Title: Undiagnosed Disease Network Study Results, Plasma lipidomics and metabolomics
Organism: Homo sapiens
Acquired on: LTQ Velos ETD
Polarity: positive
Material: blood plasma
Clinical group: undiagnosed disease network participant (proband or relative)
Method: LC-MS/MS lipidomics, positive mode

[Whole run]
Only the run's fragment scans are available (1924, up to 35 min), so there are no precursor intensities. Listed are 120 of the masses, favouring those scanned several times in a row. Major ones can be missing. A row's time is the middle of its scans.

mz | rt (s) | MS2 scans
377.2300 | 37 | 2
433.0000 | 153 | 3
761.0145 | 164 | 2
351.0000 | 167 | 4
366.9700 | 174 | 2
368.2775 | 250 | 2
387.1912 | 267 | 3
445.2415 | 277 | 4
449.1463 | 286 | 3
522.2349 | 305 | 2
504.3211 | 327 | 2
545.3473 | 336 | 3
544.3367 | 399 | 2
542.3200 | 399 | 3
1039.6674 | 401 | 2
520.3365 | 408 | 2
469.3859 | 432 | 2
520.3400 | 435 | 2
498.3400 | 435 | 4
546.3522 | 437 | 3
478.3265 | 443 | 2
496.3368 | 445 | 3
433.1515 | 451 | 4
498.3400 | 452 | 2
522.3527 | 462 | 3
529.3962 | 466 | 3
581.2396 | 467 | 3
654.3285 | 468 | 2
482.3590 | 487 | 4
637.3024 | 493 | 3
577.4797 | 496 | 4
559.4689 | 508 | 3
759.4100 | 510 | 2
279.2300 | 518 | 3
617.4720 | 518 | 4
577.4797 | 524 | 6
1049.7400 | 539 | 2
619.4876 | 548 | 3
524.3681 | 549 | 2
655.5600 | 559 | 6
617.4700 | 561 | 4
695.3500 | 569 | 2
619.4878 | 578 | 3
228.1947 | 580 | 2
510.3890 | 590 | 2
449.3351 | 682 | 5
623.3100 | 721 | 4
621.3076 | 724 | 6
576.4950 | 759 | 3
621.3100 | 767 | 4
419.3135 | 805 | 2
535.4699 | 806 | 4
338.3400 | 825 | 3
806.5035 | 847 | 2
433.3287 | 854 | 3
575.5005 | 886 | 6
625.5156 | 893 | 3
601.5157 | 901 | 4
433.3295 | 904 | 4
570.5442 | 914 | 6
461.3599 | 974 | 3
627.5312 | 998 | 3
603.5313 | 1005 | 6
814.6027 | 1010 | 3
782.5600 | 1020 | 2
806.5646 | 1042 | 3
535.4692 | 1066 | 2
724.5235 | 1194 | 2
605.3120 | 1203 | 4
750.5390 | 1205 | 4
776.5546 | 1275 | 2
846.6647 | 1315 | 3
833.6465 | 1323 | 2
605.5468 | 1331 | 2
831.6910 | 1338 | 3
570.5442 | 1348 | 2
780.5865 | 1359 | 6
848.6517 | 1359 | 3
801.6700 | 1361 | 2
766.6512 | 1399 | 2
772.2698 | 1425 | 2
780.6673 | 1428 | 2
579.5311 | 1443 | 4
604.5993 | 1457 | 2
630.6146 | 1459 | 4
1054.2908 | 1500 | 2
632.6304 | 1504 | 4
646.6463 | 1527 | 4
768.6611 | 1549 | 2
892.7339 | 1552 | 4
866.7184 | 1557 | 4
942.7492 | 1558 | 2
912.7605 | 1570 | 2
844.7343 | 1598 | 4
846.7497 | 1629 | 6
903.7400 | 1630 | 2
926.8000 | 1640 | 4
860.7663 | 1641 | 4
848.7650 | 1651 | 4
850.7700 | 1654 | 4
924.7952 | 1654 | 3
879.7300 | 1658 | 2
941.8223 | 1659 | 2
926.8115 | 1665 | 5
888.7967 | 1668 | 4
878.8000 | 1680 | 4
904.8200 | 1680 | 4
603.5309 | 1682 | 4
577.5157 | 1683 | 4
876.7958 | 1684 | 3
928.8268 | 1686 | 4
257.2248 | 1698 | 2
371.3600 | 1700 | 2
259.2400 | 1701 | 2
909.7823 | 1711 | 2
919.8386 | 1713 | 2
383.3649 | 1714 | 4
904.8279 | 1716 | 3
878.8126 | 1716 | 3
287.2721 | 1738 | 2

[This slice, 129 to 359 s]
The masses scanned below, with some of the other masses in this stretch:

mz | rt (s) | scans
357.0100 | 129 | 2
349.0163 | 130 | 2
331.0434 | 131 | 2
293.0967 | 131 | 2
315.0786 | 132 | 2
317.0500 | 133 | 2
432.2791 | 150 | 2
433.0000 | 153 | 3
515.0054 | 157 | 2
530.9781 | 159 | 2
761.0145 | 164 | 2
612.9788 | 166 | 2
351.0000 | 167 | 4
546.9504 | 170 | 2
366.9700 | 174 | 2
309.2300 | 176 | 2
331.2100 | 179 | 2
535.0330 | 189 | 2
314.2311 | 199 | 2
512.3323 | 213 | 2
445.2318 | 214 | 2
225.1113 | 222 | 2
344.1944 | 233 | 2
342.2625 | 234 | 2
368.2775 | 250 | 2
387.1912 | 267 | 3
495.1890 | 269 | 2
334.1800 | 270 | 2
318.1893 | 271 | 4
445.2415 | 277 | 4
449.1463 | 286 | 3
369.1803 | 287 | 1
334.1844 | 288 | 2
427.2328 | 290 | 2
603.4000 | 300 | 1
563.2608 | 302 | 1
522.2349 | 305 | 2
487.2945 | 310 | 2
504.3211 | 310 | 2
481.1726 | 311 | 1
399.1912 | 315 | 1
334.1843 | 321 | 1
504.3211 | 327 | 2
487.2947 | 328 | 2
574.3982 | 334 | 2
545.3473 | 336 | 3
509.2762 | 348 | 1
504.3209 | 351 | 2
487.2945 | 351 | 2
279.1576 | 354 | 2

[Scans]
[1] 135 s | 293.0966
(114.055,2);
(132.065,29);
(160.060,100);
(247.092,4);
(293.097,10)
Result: Best structure, with high confidence: EDTA, O=C(O)CN(CCN(CC(=O)O)CC(=O)O)CC(=O)O (C10H16N2O8, [M+H]+). (p = 0.94). Likely class: Carboxylic acids and derivatives.
Assigned peaks:
- 293.097 = C10H17N2O8+ precursor
- 247.092 = C9H15N2O6+
- 160.060 = C6H10NO4+ (*CCN(CC(=O)O)CC(=O)O)
- 132.065 = C5H10NO3+
Structure candidates for C10H16N2O8 [M+H]+, most likely first:
- EDTA, O=C(O)CN(CCN(CC(=O)O)CC(=O)O)CC(=O)O 94%
- none of these 6%

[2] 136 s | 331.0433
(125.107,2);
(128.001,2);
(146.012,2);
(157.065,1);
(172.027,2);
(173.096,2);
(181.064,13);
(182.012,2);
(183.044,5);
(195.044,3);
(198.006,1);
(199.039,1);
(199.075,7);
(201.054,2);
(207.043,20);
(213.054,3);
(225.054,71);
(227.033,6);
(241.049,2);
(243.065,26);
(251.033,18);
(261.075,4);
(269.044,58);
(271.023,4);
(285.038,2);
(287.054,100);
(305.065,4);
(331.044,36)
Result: Precursor ion composition C16H11O8+; no structure assigned.
Assigned peaks:
- 331.044 = C16H11O8+ precursor
- 287.054 = C15H11O6+
- 269.044 = C15H9O5+
- 243.065 = C14H11O4+
- 227.033 = C13H7O4+
- 225.054 = C14H9O3+
- 199.075 = C13H11O2+
- 183.044 = C12H7O2+
- 181.064 = C13H9O+

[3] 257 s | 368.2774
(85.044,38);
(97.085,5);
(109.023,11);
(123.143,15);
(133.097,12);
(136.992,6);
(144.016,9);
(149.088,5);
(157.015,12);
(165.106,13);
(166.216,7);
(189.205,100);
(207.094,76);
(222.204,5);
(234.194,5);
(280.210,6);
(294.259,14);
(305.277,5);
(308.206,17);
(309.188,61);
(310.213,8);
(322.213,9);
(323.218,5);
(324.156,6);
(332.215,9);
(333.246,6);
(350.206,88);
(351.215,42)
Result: Tentative composition C21H38NO4+. Some main peaks are unassigned, so the spectrum may be mixed.

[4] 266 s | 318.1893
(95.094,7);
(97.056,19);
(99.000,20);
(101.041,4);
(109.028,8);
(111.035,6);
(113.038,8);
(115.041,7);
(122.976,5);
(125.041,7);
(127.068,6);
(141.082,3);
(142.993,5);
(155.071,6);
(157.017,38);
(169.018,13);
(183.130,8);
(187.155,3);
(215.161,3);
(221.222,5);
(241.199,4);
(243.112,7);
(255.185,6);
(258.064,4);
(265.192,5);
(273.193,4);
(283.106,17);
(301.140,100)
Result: Ion formula C15H28NO6+; adduct and structure open. This scan alone may not settle the call. Some main peaks are unassigned, so the spectrum may be mixed.

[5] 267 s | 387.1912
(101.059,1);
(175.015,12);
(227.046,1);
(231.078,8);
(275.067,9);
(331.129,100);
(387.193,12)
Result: Losses from the precursor: C4H8 to 331.129. Tentative formulas, best first: C19H32O6P+, score 0.52. The first would be C19H31O6P as [M+H]+. If C19H32O6P+: assigned product ions: 331.129 C15H24O6P+, 275.067 C11H16O6P+, 231.078 C10H16O4P+, 175.015 C6H8O4P+.

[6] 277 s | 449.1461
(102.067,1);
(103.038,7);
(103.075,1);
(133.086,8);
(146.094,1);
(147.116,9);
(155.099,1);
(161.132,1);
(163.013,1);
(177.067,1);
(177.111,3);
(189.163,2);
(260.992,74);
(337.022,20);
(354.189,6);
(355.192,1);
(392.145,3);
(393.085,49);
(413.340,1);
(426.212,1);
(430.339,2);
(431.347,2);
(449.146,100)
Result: Losses from the precursor: C4H8 to 393.085. Tentative formulas, best first: C20H25N4O6S+, score 0.60. The first would be C20H24N4O6S as [M+H]+. If C20H25N4O6S+: assigned product ions: 393.085 C16H17N4O6S+, 337.022 C12H9N4O6S+, 260.992 C6H5N4O6S+, 177.111 C8H17O4+, 147.116 C11H15+, 133.086 C6H13O3+, 103.038 C4H7O3+.

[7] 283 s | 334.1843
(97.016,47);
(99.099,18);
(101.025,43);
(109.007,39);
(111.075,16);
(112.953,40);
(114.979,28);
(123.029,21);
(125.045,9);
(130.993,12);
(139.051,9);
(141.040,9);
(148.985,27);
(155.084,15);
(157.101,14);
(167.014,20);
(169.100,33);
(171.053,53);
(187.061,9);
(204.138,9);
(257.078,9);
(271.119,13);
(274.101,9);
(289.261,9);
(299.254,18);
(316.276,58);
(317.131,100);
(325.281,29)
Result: Ion formula C15H28NO7+; adduct and structure open. This scan alone may not settle the call. Some main peaks are unassigned, so the spectrum may be mixed.

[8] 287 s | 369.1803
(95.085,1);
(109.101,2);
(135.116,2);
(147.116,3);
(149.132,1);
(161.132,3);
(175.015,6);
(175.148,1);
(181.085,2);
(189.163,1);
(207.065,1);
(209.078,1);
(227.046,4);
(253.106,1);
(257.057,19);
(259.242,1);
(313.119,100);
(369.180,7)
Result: Tentative composition C21H25N2O4+. This scan alone may not settle the call.

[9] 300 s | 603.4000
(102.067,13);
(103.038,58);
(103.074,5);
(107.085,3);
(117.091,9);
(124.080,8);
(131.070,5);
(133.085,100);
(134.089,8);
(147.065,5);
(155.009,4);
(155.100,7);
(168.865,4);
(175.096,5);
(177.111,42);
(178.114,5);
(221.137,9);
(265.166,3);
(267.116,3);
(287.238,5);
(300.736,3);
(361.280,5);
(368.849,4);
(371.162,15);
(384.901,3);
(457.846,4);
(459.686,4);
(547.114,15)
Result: Small ions: 133.085 C6H13O3+, 131.070 C6H11O3+, 117.091 C6H13O2+, 103.038 C4H7O3+. Commonly read as 133.085 (polyethylene glycol unit), though other structures fit.

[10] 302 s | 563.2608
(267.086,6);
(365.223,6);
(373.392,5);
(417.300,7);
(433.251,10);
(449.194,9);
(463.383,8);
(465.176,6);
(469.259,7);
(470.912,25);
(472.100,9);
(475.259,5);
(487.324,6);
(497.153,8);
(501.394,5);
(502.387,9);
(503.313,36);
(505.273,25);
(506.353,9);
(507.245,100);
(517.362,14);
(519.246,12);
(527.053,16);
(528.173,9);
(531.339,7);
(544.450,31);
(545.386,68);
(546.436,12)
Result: Tentative composition C34H35N4O4+. This scan alone may not settle the call. Some main peaks are unassigned, so the spectrum may be mixed.

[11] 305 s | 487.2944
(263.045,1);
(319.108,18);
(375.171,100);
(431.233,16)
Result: [M+H]+ of C29H43O4P; best candidate, uncertain: CC(C)(C)c1cc2c(c(C(C)(C)C)c1)OP(=O)(O)Oc1c(cc(C(C)(C)C)cc1C(C)(C)C)C2. (p = 0.54). Likely class: Organic phosphoric acids and derivatives.
Assigned peaks:
- 431.233 = C25H36O4P+
- 375.171 = C21H28O4P+
- 319.108 = C17H20O4P+
Structure candidates for C29H43O4P [M+H]+, most likely first:
- CC(C)(C)c1cc2c(c(C(C)(C)C)c1)OP(=O)(O)Oc1c(cc(C(C)(C)C)cc1C(C)(C)C)C2 54%
- CC(C)(C)c1ccc2c(C(C)(C)C)c1Cc1c(C(C)(C)C)ccc(c1C(C)(C)C)OP(=O)(O)O2 4%
- COP1(=O)Oc2c(cc(C(C)(C)C)cc2C(C)(C)C)-c2cc(C(C)(C)C)cc(C(C)(C)C)c2O1 4%
- CC(C)(C)c1cc2c(c(C(C)(C)C)c1)Cc1c(cc(C(C)(C)C)cc1C(C)(C)C)OP(=O)(O)O2 4%
- none of these 34%

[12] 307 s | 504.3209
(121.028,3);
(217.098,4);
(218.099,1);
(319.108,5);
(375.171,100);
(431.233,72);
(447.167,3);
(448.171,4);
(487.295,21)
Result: Elutes with scan 11, and together they fit one molecule, C29H43O4P, as [M+H]+ there and [M+NH4]+ here. That would make the ion C29H47NO4P+.
Assigned peaks:
- 487.295 = C29H44O4P+
- 431.233 = C25H36O4P+
- 375.171 = C21H28O4P+
- 319.108 = C17H20O4P+
- 217.098 = C10H18O3P+
Structure candidates for C29H43O4P [M+NH4]+, most likely first:
- CC(C)(C)c1cc2c(c(C(C)(C)C)c1)OP(=O)(O)Oc1c(cc(C(C)(C)C)cc1C(C)(C)C)C2 47%
- none of these 53%

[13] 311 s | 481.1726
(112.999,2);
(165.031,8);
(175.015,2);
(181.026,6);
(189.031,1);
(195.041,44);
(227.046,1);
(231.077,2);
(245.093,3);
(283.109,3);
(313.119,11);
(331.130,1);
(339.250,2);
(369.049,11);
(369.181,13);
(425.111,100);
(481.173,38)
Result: Losses from the precursor: C4H8 to 425.111. Tentative formulas, best first: C20H35O9P2+, score 0.42; C25H31NaO6P+, score 0.18.

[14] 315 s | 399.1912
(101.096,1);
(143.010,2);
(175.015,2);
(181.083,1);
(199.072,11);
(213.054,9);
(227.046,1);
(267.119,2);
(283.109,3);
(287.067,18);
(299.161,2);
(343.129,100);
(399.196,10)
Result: Losses from the precursor: C4H8 to 343.129. Tentative formulas, best first: C20H32O6P+, score 0.60. The first would be C20H31O6P as [M+H]+. If C20H32O6P+: peaks explained: 343.129 C16H24O6P+, 287.067 C12H16O6P+, 213.054 C13H9O3+, 199.072 C6H16O5P+.

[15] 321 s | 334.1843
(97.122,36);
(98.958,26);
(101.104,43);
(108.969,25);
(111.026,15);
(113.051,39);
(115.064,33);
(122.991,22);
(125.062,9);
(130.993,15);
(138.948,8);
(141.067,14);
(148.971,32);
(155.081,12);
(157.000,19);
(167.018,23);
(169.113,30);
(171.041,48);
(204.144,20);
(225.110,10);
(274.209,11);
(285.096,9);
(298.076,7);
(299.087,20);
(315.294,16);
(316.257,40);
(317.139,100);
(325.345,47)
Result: Tentative composition C15H28NO7+. This scan alone may not settle the call. Some main peaks are unassigned, so the spectrum may be mixed.

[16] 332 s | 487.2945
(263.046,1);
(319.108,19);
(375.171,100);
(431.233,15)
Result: [M+H]+ of C29H43O4P; best candidate, uncertain: CC(C)(C)c1cc2c(c(C(C)(C)C)c1)OP(=O)(O)Oc1c(cc(C(C)(C)C)cc1C(C)(C)C)C2. (p = 0.54). Likely class: Organic phosphoric acids and derivatives.
Assigned peaks:
- 431.233 = C25H36O4P+
- 375.171 = C21H28O4P+
- 319.108 = C17H20O4P+
Structure candidates for C29H43O4P [M+H]+, most likely first:
- CC(C)(C)c1cc2c(c(C(C)(C)C)c1)OP(=O)(O)Oc1c(cc(C(C)(C)C)cc1C(C)(C)C)C2 54%
- CC(C)(C)c1ccc2c(C(C)(C)C)c1Cc1c(C(C)(C)C)ccc(c1C(C)(C)C)OP(=O)(O)O2 4%
- COP1(=O)Oc2c(cc(C(C)(C)C)cc2C(C)(C)C)-c2cc(C(C)(C)C)cc(C(C)(C)C)c2O1 4%
- CC(C)(C)c1cc2c(c(C(C)(C)C)c1)Cc1c(cc(C(C)(C)C)cc1C(C)(C)C)OP(=O)(O)O2 4%
- none of these 34%

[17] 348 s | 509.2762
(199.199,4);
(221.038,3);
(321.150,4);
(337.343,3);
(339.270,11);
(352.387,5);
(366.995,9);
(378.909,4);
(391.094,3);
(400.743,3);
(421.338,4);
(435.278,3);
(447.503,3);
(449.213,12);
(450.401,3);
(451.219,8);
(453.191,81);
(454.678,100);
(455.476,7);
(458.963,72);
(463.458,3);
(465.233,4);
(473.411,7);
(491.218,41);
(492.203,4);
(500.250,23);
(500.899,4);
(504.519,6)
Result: Ion formula C29H43NaO4P+; adduct and structure open. This ion alone may not settle the call.

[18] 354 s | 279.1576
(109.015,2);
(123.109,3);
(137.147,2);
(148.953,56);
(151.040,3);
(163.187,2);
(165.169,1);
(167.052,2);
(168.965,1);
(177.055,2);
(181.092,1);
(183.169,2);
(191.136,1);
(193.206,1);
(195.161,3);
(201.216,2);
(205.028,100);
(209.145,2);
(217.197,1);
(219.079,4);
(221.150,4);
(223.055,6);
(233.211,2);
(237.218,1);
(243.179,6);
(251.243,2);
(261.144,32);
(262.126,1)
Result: Ion formula C16H23O4+; adduct and structure open. This scan alone may not settle the call. Some main peaks are unassigned, so the spectrum may be mixed.

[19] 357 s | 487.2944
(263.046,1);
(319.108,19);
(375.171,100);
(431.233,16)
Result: [M+H]+ of C29H43O4P; best candidate, uncertain: CC(C)(C)c1cc2c(c(C(C)(C)C)c1)OP(=O)(O)Oc1c(cc(C(C)(C)C)cc1C(C)(C)C)C2. (p = 0.54).
Assigned peaks:
- 431.233 = C25H36O4P+
- 375.171 = C21H28O4P+
- 319.108 = C17H20O4P+
Structure candidates for C29H43O4P [M+H]+, most likely first:
- CC(C)(C)c1cc2c(c(C(C)(C)C)c1)OP(=O)(O)Oc1c(cc(C(C)(C)C)cc1C(C)(C)C)C2 54%
- CC(C)(C)c1ccc2c(C(C)(C)C)c1Cc1c(C(C)(C)C)ccc(c1C(C)(C)C)OP(=O)(O)O2 4%
- COP1(=O)Oc2c(cc(C(C)(C)C)cc2C(C)(C)C)-c2cc(C(C)(C)C)cc(C(C)(C)C)c2O1 4%
- CC(C)(C)c1cc2c(c(C(C)(C)C)c1)Cc1c(cc(C(C)(C)C)cc1C(C)(C)C)OP(=O)(O)O2 4%
- none of these 34%

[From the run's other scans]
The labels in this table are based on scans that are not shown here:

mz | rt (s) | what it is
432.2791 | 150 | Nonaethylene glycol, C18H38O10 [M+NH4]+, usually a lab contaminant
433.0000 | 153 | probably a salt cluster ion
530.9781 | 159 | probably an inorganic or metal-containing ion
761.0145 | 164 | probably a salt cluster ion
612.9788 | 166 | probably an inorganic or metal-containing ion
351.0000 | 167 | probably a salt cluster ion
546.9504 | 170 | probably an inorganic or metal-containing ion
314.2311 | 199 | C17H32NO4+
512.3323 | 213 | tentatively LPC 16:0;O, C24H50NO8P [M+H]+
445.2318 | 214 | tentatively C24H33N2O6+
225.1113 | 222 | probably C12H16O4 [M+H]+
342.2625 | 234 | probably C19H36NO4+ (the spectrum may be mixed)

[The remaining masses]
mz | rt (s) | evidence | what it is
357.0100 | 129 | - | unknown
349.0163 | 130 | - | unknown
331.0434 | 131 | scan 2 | C16H11O8+
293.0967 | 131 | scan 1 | EDTA, C10H16N2O8 [M+H]+, usually a lab contaminant
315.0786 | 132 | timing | probably [M+Na]+ of the molecule that gives 293.0967 (EDTA), usually a lab contaminant
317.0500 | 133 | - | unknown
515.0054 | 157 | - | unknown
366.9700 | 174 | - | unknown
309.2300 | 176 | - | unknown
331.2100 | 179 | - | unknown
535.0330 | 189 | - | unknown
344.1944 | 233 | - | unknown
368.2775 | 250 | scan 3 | tentatively C21H38NO4+ (the spectrum may be mixed)
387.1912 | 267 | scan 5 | unknown
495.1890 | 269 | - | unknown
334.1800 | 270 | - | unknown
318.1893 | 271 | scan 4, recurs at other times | probably C15H28NO6+ (the spectrum may be mixed) (perhaps background, or a peak's tail)
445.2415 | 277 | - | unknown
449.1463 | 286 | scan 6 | unknown
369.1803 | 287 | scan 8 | tentatively C21H25N2O4+
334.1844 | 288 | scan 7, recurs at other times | probably C15H28NO7+ (the spectrum may be mixed) (perhaps background, or a peak's tail)
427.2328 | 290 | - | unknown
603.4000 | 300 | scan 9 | unknown
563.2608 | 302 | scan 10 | tentatively C34H35N4O4+ (the spectrum may be mixed)
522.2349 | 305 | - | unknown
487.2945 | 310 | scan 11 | tentatively CC(C)(C)c1cc2c(c(C(C)(C)C)c1)OP(=O)(O)Oc1c(cc(C(C)(C)C)cc1C(C)(C)C)C2, C29H43O4P [M+H]+, usually a lab contaminant
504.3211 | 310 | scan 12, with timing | probably [M+NH4]+ of the molecule that gives 487.2945 (C29H43O4P), usually a lab contaminant
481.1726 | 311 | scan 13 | unknown
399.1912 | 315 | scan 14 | unknown
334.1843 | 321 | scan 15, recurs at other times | tentatively C15H28NO7+ (the spectrum may be mixed) (perhaps background, or a peak's tail)
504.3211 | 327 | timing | probably [M+NH4]+ of the molecule that gives 487.2947 (C29H43O4P), usually a lab contaminant
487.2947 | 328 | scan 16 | tentatively CC(C)(C)c1cc2c(c(C(C)(C)C)c1)OP(=O)(O)Oc1c(cc(C(C)(C)C)cc1C(C)(C)C)C2, C29H43O4P [M+H]+, usually a lab contaminant
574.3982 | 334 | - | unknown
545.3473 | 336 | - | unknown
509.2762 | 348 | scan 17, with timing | probably [M+Na]+ of the molecule that gives 487.2945 (C29H43O4P), usually a lab contaminant
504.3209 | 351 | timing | probably [M+NH4]+ of the molecule that gives 487.2945 (C29H43O4P), usually a lab contaminant
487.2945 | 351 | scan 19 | tentatively CC(C)(C)c1cc2c(c(C(C)(C)C)c1)OP(=O)(O)Oc1c(cc(C(C)(C)C)cc1C(C)(C)C)C2, C29H43O4P [M+H]+, usually a lab contaminant
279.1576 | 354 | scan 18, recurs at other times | probably C16H23O4+ (the spectrum may be mixed) (perhaps background, or a peak's tail)

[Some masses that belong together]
- At 131 s, 2 masses probably come from one molecule, EDTA (C10H16N2O8), usually a lab contaminant: 293.0967 [M+H]+ and 315.0786 [M+Na]+.
- At 310 s, 2 masses probably come from one molecule, tentatively CC(C)(C)c1cc2c(c(C(C)(C)C)c1)OP(=O)(O)Oc1c(cc(C(C)(C)C)cc1C(C)(C)C)C2 (C29H43O4P), usually a lab contaminant: 487.2945 [M+H]+ and 504.3211 [M+NH4]+.
- At 328 s, 2 masses probably come from one molecule, tentatively CC(C)(C)c1cc2c(c(C(C)(C)C)c1)OP(=O)(O)Oc1c(cc(C(C)(C)C)cc1C(C)(C)C)C2 (C29H43O4P), usually a lab contaminant: 487.2947 [M+H]+ and 504.3211 [M+NH4]+.
- At 351 s, 3 masses probably come from one molecule, tentatively CC(C)(C)c1cc2c(c(C(C)(C)C)c1)OP(=O)(O)Oc1c(cc(C(C)(C)C)cc1C(C)(C)C)C2 (C29H43O4P), usually a lab contaminant: 487.2945 [M+H]+, 509.2762 [M+Na]+ and 504.3209 [M+NH4]+.